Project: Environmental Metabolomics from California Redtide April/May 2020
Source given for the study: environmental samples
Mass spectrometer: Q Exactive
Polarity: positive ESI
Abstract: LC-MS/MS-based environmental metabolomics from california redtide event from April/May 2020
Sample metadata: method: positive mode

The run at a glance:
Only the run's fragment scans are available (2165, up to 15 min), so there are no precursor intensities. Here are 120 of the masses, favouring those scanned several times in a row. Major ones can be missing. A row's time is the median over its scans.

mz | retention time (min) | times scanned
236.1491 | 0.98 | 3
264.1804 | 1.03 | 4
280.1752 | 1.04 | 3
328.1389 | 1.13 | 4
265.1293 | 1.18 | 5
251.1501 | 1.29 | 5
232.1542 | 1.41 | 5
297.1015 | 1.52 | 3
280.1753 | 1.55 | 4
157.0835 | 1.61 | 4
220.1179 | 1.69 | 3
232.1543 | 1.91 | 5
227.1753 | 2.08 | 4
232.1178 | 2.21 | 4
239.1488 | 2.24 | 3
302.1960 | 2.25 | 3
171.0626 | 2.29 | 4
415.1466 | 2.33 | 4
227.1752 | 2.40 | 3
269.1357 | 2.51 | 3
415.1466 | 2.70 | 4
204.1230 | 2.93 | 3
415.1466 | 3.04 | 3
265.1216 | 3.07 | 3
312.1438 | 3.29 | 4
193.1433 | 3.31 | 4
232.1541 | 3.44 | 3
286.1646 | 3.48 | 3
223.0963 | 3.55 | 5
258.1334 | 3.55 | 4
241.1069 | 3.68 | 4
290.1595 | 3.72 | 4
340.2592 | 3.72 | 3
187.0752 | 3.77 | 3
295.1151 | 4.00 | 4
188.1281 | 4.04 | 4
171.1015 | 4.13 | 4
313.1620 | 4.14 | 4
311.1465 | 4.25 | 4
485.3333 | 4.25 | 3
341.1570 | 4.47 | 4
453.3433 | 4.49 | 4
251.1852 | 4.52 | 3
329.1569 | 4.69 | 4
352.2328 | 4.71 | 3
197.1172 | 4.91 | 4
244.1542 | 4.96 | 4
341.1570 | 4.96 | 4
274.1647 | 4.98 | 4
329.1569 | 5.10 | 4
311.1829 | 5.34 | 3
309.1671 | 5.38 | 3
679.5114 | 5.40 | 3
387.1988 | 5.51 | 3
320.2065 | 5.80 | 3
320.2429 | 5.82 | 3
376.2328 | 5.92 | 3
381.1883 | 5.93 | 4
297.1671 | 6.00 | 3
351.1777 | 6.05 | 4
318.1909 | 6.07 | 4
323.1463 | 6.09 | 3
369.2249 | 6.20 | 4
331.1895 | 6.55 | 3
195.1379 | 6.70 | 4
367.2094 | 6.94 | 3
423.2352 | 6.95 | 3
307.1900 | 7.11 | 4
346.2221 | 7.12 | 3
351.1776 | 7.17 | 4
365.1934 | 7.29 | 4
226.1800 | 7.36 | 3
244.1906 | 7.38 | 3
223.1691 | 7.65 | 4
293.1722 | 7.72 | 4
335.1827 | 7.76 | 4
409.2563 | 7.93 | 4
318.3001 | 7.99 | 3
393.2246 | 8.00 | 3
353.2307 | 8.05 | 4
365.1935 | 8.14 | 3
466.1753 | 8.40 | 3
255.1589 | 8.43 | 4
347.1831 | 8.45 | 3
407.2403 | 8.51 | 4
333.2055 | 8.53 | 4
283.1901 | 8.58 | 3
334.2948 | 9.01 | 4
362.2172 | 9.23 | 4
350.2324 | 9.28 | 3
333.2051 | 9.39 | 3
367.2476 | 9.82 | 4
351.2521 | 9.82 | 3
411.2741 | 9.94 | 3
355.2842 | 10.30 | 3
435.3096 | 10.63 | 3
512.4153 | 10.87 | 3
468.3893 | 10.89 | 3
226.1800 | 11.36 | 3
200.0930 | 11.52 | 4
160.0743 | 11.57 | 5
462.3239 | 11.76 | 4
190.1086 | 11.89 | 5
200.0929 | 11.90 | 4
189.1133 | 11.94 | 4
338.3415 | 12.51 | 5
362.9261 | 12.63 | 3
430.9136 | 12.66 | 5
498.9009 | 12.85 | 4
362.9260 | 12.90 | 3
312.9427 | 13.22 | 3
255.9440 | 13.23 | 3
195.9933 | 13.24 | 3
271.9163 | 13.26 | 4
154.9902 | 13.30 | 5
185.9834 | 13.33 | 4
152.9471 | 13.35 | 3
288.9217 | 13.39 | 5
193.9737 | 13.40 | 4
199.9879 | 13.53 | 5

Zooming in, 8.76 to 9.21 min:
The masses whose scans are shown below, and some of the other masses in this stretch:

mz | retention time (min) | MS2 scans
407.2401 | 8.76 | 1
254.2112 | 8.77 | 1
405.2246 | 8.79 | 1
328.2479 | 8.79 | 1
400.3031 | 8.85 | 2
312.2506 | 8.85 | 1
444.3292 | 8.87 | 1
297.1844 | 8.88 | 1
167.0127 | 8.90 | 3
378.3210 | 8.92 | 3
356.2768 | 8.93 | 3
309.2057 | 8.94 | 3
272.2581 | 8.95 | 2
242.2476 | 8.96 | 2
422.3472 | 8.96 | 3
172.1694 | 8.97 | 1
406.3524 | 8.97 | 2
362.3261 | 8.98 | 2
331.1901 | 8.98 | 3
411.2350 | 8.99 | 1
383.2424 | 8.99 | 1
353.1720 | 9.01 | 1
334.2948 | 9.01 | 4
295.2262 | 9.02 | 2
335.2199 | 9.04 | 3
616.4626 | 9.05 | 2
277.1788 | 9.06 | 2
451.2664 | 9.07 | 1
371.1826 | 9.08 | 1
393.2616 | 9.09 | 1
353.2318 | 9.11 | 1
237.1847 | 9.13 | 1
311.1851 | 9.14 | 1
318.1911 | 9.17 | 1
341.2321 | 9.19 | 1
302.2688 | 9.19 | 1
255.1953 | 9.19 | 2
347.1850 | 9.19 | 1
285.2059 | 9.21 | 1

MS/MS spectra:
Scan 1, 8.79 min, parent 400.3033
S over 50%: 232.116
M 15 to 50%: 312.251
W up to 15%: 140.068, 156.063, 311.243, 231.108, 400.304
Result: Composition C20H43NNaO5+; not identified further. This ion alone may not settle the call.
Fragment ions: 140.068: C5H11NNaO2+ | 156.063: C5H11NNaO3+ | 232.116: C8H19NNaO5+ (C12H24 lost) | 312.251: C16H35NNaO3+ (C4H8O2 lost) | 400.304: C20H43NNaO5+ precursor

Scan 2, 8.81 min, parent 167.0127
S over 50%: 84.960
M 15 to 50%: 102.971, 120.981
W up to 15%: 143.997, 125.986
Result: Likely inorganic or metal-containing ion.

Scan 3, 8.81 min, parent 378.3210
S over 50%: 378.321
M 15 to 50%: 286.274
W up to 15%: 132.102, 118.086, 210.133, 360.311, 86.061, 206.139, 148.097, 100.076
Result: Composition C20H44NO5+; not identified further.

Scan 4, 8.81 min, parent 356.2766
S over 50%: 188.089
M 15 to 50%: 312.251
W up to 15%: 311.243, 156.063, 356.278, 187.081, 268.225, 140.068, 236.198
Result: Likely formula C18H39NO4 ([M+Na]+, ion C18H39NNaO4+). This ion alone may not settle the call.
Fragment ions: 140.068: C5H11NNaO2+ | 156.063: C5H11NNaO3+ | 188.089: C6H15NNaO4+ (C12H24 lost) | 268.225: C14H31NNaO2+ (C4H8O2 lost) | 356.278: C18H39NNaO4+ precursor

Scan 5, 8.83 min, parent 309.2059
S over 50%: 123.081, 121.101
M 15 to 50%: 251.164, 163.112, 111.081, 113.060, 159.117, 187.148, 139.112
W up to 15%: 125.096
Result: Composition C18H29O4+; not identified further.
Fragment ions: 111.081: C7H11O+ (C11H18O3 lost) | 113.060: C6H9O2+ (C12H20O2 lost) | 125.096: C8H13O+ (C10H16O3 lost) | 139.112: C9H15O+ (C9H14O3 lost) | 159.117: C12H15+ (C6H14O4 lost) | 163.112: C11H15O+ (C7H14O3 lost) | 187.148: C14H19+ (C4H10O4 lost) | 251.164: C15H23O3+ (C3H6O lost)

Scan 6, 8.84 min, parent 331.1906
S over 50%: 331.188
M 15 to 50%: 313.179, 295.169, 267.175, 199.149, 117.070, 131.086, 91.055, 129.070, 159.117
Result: Mass differences fit CH2O2 + H2O to 267.175, C5H8O4 to 199.149. Fragments with one fitting formula: 159.117 C12H15+, 131.086 C10H11+, 129.070 C10H9+, 117.070 C9H9+, 91.055 C7H7+.

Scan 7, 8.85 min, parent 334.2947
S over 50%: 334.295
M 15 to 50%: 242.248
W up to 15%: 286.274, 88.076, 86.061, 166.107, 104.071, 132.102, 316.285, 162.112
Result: Elutes with scan 4, and together they fit one molecule, C18H39NO4, as [M+Na]+ there and [M+H]+ here. That would make the ion C18H40NO4+.
Fragment ions: 86.061: C4H8NO+ | 88.076: C4H10NO+ | 104.071: C4H10NO2+ | 132.102: C6H14NO2+ | 162.112: C7H16NO3+ (C11H24O lost) | 166.107: C6H16NO4+ (C12H24 lost) | 242.248: C15H32NO+ (C3H8O3 lost) | 316.285: C18H38NO3+ (H2O lost) | 334.295: C18H40NO4+ precursor
Ranked candidates for C18H39NO4 [M+H]+: CCCCCCCCCCCC[N+]([O-])(CCO)CCOCCO (in silico) 0.12 | 3-[2,3-dihydroxypropyl(dodecyl)amino]propane-1,2-diol, CCCCCCCCCCCCN(CC(O)CO)CC(O)CO 0.11 | not listed 0.77

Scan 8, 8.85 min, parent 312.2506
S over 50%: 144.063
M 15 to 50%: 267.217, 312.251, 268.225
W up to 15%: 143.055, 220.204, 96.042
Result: Tentative formulas, best first: C16H35NNaO3+, score 0.12.

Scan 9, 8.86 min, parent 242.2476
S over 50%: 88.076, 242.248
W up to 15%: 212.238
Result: Composition C15H32NO+; not identified further. Possibly formed in the source.
Fragment ions: 88.076: C4H10NO+ (C11H22 lost) | 212.238: C14H30N+ (CH2O lost) | 242.248: C15H32NO+ precursor

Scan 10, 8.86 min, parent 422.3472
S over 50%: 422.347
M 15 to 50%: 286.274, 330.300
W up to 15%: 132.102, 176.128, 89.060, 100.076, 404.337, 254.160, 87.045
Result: Composition C22H48NO6+; not identified further.

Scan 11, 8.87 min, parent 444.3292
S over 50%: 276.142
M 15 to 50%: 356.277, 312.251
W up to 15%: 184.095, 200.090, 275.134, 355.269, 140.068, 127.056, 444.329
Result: Composition C22H47NNaO6+; not identified further. This ion alone may not settle the call.
Fragment ions: 140.068: C5H11NNaO2+ | 184.095: C7H15NNaO3+ | 200.090: C7H15NNaO4+ | 276.142: C10H23NNaO6+ (C12H24 lost) | 356.277: C18H39NNaO4+ (C4H8O2 lost) | 444.329: C22H47NNaO6+ precursor

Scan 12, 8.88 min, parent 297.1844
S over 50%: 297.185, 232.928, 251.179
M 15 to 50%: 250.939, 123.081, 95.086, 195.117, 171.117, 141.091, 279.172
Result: Composition C20H25O2+; not identified further.
Fragment ions: 95.086: C7H11+ | 141.091: C8H13O2+ (C12H12 lost) | 171.117: C13H15+ (C7H10O2 lost) | 195.117: C15H15+ (C5H10O2 lost) | 251.179: C19H23+ (CH2O2 lost) | 297.185: C20H25O2+ precursor

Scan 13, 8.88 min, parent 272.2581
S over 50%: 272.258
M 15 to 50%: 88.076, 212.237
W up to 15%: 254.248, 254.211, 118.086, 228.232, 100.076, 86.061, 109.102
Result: Composition C16H34NO2+; not identified further. Possibly formed in the source.
Fragment ions: 86.061: C4H8NO+ (C12H26O lost) | 88.076: C4H10NO+ (C12H24O lost) | 100.076: C5H10NO+ (C11H24O lost) | 109.102: C8H13+ | 118.086: C5H12NO2+ (C11H22 lost) | 212.237: C14H30N+ (C2H4O2 lost) | 228.232: C14H30NO+ (C2H4O lost) | 254.248: C16H32NO+ (H2O lost) | 272.258: C16H34NO2+ precursor

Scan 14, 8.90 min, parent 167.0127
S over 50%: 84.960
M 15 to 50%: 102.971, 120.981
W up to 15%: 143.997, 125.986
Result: Likely inorganic or metal-containing ion.

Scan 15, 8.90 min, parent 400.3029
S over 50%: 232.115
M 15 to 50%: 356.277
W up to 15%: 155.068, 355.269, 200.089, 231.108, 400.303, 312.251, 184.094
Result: Composition C20H43NNaO5+; not identified further. This ion alone may not settle the call.
Fragment ions: 155.068: C6H12NaO3+ | 184.094: C7H15NNaO3+ | 200.089: C7H15NNaO4+ | 232.115: C8H19NNaO5+ (C12H24 lost) | 400.303: C20H43NNaO5+ precursor

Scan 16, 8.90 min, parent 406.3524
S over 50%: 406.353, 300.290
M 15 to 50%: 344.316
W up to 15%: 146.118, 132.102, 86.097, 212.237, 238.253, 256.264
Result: Composition C22H48NO5+; not identified further.

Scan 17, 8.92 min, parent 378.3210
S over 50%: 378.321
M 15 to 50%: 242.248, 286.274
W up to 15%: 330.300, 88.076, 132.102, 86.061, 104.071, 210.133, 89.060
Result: Likely formula C20H44NO5 ([M]+, ion C20H44NO5+).
Fragment ions: 86.061: C4H8NO+ | 88.076: C4H10NO+ | 104.071: C4H10NO2+ | 132.102: C6H14NO2+ | 210.133: C8H20NO5+ (C12H24 lost) | 242.248: C15H32NO+ (C5H12O4 lost) | 378.321: C20H44NO5+ precursor
Ranked candidates for C20H44NO5 [M]+: CCCCCCCCCCCC[N+](CCO)(CC(O)CO)CC(O)CO (in silico) 0.16 | not listed 0.84

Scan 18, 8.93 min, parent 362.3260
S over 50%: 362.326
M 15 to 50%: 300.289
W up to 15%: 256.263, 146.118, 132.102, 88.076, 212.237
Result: Composition C20H44NO4+; not identified further.

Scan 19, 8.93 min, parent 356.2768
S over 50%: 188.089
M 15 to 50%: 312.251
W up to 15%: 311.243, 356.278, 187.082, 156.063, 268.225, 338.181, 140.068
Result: Likely formula C18H39NO4 ([M+Na]+, ion C18H39NNaO4+). This ion alone may not settle the call.
Fragment ions: 156.063: C5H11NNaO3+ | 188.089: C6H15NNaO4+ (C12H24 lost) | 268.225: C14H31NNaO2+ (C4H8O2 lost) | 356.278: C18H39NNaO4+ precursor

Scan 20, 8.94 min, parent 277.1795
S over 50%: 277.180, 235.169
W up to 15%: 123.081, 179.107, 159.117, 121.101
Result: Likely formula C17H24O3 ([M+H]+, ion C17H25O3+).
Fragment ions: 159.117: C12H15+ (C5H10O3 lost) | 179.107: C11H15O2+ (C6H10O lost) | 235.169: C15H23O2+ (C2H2O lost) | 277.180: C17H25O3+ precursor
Ranked candidates for C17H24O3 [M+H]+: (3,6-ditert-butyl-2-formylphenyl) acetate, CC(=O)Oc1c(C(C)(C)C)ccc(C(C)(C)C)c1C=O 0.09 | (2,6-ditert-butyl-4-formylphenyl) acetate, CC(=O)Oc1c(C(C)(C)C)cc(C=O)cc1C(C)(C)C 0.04 | CC(=O)OC=C1C=C(C(C)(C)C)C(=O)C(C(C)(C)C)=C1 0.03 | not listed 0.84

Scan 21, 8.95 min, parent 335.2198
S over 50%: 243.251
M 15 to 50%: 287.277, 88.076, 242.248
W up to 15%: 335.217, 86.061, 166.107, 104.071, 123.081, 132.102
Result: Fragments with one fitting formula: 132.102 C6H14NO2+, 104.071 C4H10NO2+, 88.076 C4H10NO+, 86.061 C4H8NO+.

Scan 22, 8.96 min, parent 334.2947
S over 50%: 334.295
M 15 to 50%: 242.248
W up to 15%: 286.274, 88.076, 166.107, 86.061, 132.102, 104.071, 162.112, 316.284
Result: Comes out with scan 4, and the two masses fit one molecule, C18H39NO4, as [M+Na]+ there and [M+H]+ here. That would make the ion C18H40NO4+.

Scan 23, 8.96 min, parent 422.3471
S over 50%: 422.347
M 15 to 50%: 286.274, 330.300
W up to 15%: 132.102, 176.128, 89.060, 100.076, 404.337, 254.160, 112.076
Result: Composition C22H48NO6+; not identified further.

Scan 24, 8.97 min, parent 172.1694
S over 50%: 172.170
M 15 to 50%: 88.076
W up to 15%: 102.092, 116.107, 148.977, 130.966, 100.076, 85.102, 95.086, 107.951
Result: Likely formula C10H21NO ([M+H]+, ion C10H22NO+).
Fragment ions: 88.076: C4H10NO+ (C6H12 lost) | 100.076: C5H10NO+ (C5H12 lost) | 102.092: C5H12NO+ (C5H10 lost) | 116.107: C6H14NO+ (C4H8 lost) | 172.170: C10H22NO+ precursor
Ranked candidates for C10H21NO [M+H]+: Decanamide, CCCCCCCCCC(N)=O 0.12 | N,N-Dimethyloctanamide, CCCCCCCC(=O)N(C)C 0.07 | not listed 0.81

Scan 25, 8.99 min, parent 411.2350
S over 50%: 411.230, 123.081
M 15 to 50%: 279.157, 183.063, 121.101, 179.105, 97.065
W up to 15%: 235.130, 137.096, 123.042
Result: Tentative formulas, best first: C20H36NaO7+, score 0.30. Fragments with one fitting formula: 97.065 C6H9O+.

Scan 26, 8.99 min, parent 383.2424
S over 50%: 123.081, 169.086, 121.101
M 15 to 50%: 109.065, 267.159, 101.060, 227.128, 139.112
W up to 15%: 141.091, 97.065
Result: Likely formula C21H34O6 ([M+H]+, ion C21H35O6+).
Fragment ions: 97.065: C6H9O+ | 101.060: C5H9O2+ | 109.065: C7H9O+ | 139.112: C9H15O+ | 141.091: C8H13O2+ | 169.086: C9H13O3+ | 227.128: C12H19O4+ (C9H16O2 lost) | 267.159: C15H23O4+ (C6H12O2 lost)

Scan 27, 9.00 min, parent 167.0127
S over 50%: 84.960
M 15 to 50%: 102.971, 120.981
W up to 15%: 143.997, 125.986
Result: Likely inorganic or metal-containing ion.

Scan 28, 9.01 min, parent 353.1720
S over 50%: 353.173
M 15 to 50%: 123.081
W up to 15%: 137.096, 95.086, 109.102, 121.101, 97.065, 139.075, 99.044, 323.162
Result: Ion formula probably C20H26NaO4+. This ion alone may not settle the call.
Fragment ions: 95.086: C7H11+ | 97.065: C6H9O+ | 99.044: C5H7O2+ | 109.102: C8H13+ | 139.075: C8H11O2+ | 323.162: C19H24NaO3+ (CH2O lost) | 353.173: C20H26NaO4+ precursor

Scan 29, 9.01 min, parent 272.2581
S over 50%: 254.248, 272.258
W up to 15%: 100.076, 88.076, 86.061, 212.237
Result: Composition C16H34NO2+; not identified further. Possibly formed in the source.
Fragment ions: 86.061: C4H8NO+ (C12H26O lost) | 88.076: C4H10NO+ (C12H24O lost) | 100.076: C5H10NO+ (C11H24O lost) | 212.237: C14H30N+ (C2H4O2 lost) | 254.248: C16H32NO+ (H2O lost) | 272.258: C16H34NO2+ precursor

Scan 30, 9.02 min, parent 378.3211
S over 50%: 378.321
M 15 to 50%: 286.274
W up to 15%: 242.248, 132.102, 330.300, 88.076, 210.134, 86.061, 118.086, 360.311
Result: Likely formula C20H44NO5 ([M]+, ion C20H44NO5+).

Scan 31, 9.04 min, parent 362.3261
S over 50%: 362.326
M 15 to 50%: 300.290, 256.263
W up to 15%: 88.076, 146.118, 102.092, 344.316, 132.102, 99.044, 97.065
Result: Composition C20H44NO4+; not identified further. Likely class: Organonitrogen compounds.
Fragment ions: 88.076: C4H10NO+ | 97.065: C6H9O+ | 99.044: C5H7O2+ | 102.092: C5H12NO+ | 132.102: C6H14NO2+ | 146.118: C7H16NO2+ | 256.263: C16H34NO+ (C4H10O3 lost) | 344.316: C20H42NO3+ (H2O lost) | 362.326: C20H44NO4+ precursor

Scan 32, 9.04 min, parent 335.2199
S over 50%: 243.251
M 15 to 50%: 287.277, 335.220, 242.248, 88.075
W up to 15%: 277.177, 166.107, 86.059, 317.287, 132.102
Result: Fragments with one fitting formula: 132.102 C6H14NO2+.

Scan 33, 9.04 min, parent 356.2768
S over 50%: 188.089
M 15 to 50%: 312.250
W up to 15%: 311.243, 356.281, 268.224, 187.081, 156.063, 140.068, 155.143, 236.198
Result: Likely formula C18H39NO4 ([M+Na]+, ion C18H39NNaO4+). This ion alone may not settle the call.
Fragment ions: 140.068: C5H11NNaO2+ | 155.143: C10H19O+ | 156.063: C5H11NNaO3+ | 188.089: C6H15NNaO4+ (C12H24 lost) | 356.281: C18H39NNaO4+ precursor

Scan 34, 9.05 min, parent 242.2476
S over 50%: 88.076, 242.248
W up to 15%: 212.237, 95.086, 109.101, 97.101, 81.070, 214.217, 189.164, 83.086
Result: Composition C15H32NO+; not identified further. Possibly formed in the source.
Fragment ions: 81.070: C6H9+ | 88.076: C4H10NO+ (C11H22 lost) | 95.086: C7H11+ | 97.101: C7H13+ (C8H19NO lost) | 109.101: C8H13+ | 212.237: C14H30N+ (CH2O lost) | 242.248: C15H32NO+ precursor

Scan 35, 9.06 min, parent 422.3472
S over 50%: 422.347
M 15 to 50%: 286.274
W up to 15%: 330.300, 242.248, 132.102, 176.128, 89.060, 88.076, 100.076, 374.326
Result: Composition C22H48NO6+; not identified further.

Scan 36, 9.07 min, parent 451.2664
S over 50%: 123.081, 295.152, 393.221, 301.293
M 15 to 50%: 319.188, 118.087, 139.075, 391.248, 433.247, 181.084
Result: Fragments with one fitting formula: 118.087 C5H12NO2+.

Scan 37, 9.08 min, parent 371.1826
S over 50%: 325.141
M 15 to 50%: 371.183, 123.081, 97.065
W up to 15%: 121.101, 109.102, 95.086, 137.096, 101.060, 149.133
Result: Ion formula probably C20H28NaO5+.
Fragment ions: 95.086: C7H11+ | 97.065: C6H9O+ | 101.060: C5H9O2+ | 109.102: C8H13+ | 149.133: C11H17+ | 325.141: C18H22NaO4+ (C2H6O lost) | 371.183: C20H28NaO5+ precursor

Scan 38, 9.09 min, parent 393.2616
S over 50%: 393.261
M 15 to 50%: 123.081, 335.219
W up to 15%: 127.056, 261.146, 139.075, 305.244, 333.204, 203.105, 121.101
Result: Unassigned.

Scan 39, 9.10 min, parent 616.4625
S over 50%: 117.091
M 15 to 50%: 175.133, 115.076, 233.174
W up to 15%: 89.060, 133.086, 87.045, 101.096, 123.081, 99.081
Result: PPG (10), CC(O)COC(C)COC(C)COC(C)COC(C)COC(C)COC(C)COC(C)COC(C)COC(C)CO or a close isomer (C30H62O11, [M+NH4]+). Likely class: Organooxygen compounds.
Fragment ions: 87.045: C4H7O2+ | 89.060: C4H9O2+ | 99.081: C6H11O+ | 101.096: C6H13O+ | 115.076: C6H11O2+ | 117.091: C6H13O2+ | 133.086: C6H13O3+ | 175.133: C9H19O3+ | 233.174: C12H25O4+
Ranked candidates for C30H62O11 [M+NH4]+: PPG (10), CC(O)COC(C)COC(C)COC(C)COC(C)COC(C)COC(C)COC(C)COC(C)COC(C)CO 0.46 | CC(O)COC(C)COC(C)COC(C)COC(C)COCC(C)OCC(C)OCC(C)OCC(C)OCC(C)O 0.10 | not listed 0.44

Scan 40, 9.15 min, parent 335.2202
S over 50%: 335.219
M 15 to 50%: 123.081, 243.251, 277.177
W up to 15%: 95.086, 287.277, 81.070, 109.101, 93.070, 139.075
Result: Fragments with one fitting formula: 109.101 C8H13+, 95.086 C7H11+, 93.070 C7H9+, 81.070 C6H9+.

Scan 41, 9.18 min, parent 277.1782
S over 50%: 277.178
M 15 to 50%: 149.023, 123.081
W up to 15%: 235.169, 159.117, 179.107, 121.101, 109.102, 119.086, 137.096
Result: Ion formula probably C15H26NaO3+.
Fragment ions: 109.102: C8H13+ (C7H13NaO3 lost) | 119.086: C9H11+ | 159.117: C12H15+ | 179.107: C11H15O2+ | 235.169: C15H23O2+ | 277.178: C15H26NaO3+ precursor

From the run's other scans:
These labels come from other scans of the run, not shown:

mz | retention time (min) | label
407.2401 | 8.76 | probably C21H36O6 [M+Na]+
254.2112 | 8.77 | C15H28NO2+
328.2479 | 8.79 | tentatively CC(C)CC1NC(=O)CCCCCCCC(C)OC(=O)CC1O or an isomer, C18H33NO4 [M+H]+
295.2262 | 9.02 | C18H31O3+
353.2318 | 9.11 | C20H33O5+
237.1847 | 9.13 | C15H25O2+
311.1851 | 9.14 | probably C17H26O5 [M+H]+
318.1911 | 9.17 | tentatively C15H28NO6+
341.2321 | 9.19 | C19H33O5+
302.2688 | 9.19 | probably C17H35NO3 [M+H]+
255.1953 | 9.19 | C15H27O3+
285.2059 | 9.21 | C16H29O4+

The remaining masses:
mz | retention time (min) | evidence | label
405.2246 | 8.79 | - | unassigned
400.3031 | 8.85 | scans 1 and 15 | probably C20H43NNaO5+
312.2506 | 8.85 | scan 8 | unassigned
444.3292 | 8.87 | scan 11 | probably C22H47NNaO6+
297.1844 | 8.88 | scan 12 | C20H25O2+
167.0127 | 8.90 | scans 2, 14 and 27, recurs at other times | probably an inorganic or metal-containing ion (perhaps background, or a peak's tail)
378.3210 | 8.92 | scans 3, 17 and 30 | probably C20H44NO5 [M]+
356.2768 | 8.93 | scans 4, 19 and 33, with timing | probably [M+Na]+ of the molecule that gives 334.2948 (C18H39NO4)
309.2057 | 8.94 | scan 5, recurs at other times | C18H29O4+ (perhaps background, or a peak's tail)
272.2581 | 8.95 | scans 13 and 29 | C16H34NO2+
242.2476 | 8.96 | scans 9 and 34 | C15H32NO+
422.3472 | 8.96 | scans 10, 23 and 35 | probably C22H48NO6+
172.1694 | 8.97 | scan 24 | probably C10H21NO [M+H]+
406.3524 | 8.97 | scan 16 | probably C22H48NO5+
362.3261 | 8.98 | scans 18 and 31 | probably C20H44NO4+
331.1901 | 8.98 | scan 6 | unassigned
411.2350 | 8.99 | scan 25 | unassigned
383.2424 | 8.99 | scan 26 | probably C21H34O6 [M+H]+
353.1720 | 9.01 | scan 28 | tentatively C20H26NaO4+
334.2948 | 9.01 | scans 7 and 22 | probably C18H39NO4 [M+H]+
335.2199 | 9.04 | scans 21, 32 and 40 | unassigned
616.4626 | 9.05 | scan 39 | PPG (10) or an isomer, C30H62O11 [M+NH4]+, usually a lab contaminant
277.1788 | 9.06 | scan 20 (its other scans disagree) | probably C17H24O3 [M+H]+
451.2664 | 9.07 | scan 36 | unassigned
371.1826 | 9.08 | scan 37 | tentatively C20H28NaO5+
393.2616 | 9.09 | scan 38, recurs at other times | unassigned (perhaps background, or a peak's tail)
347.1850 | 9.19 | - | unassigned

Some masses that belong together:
- At 9.01 min, 2 masses probably come from one molecule, C18H39NO4: 334.2948 [M+H]+ and 356.2768 [M+Na]+.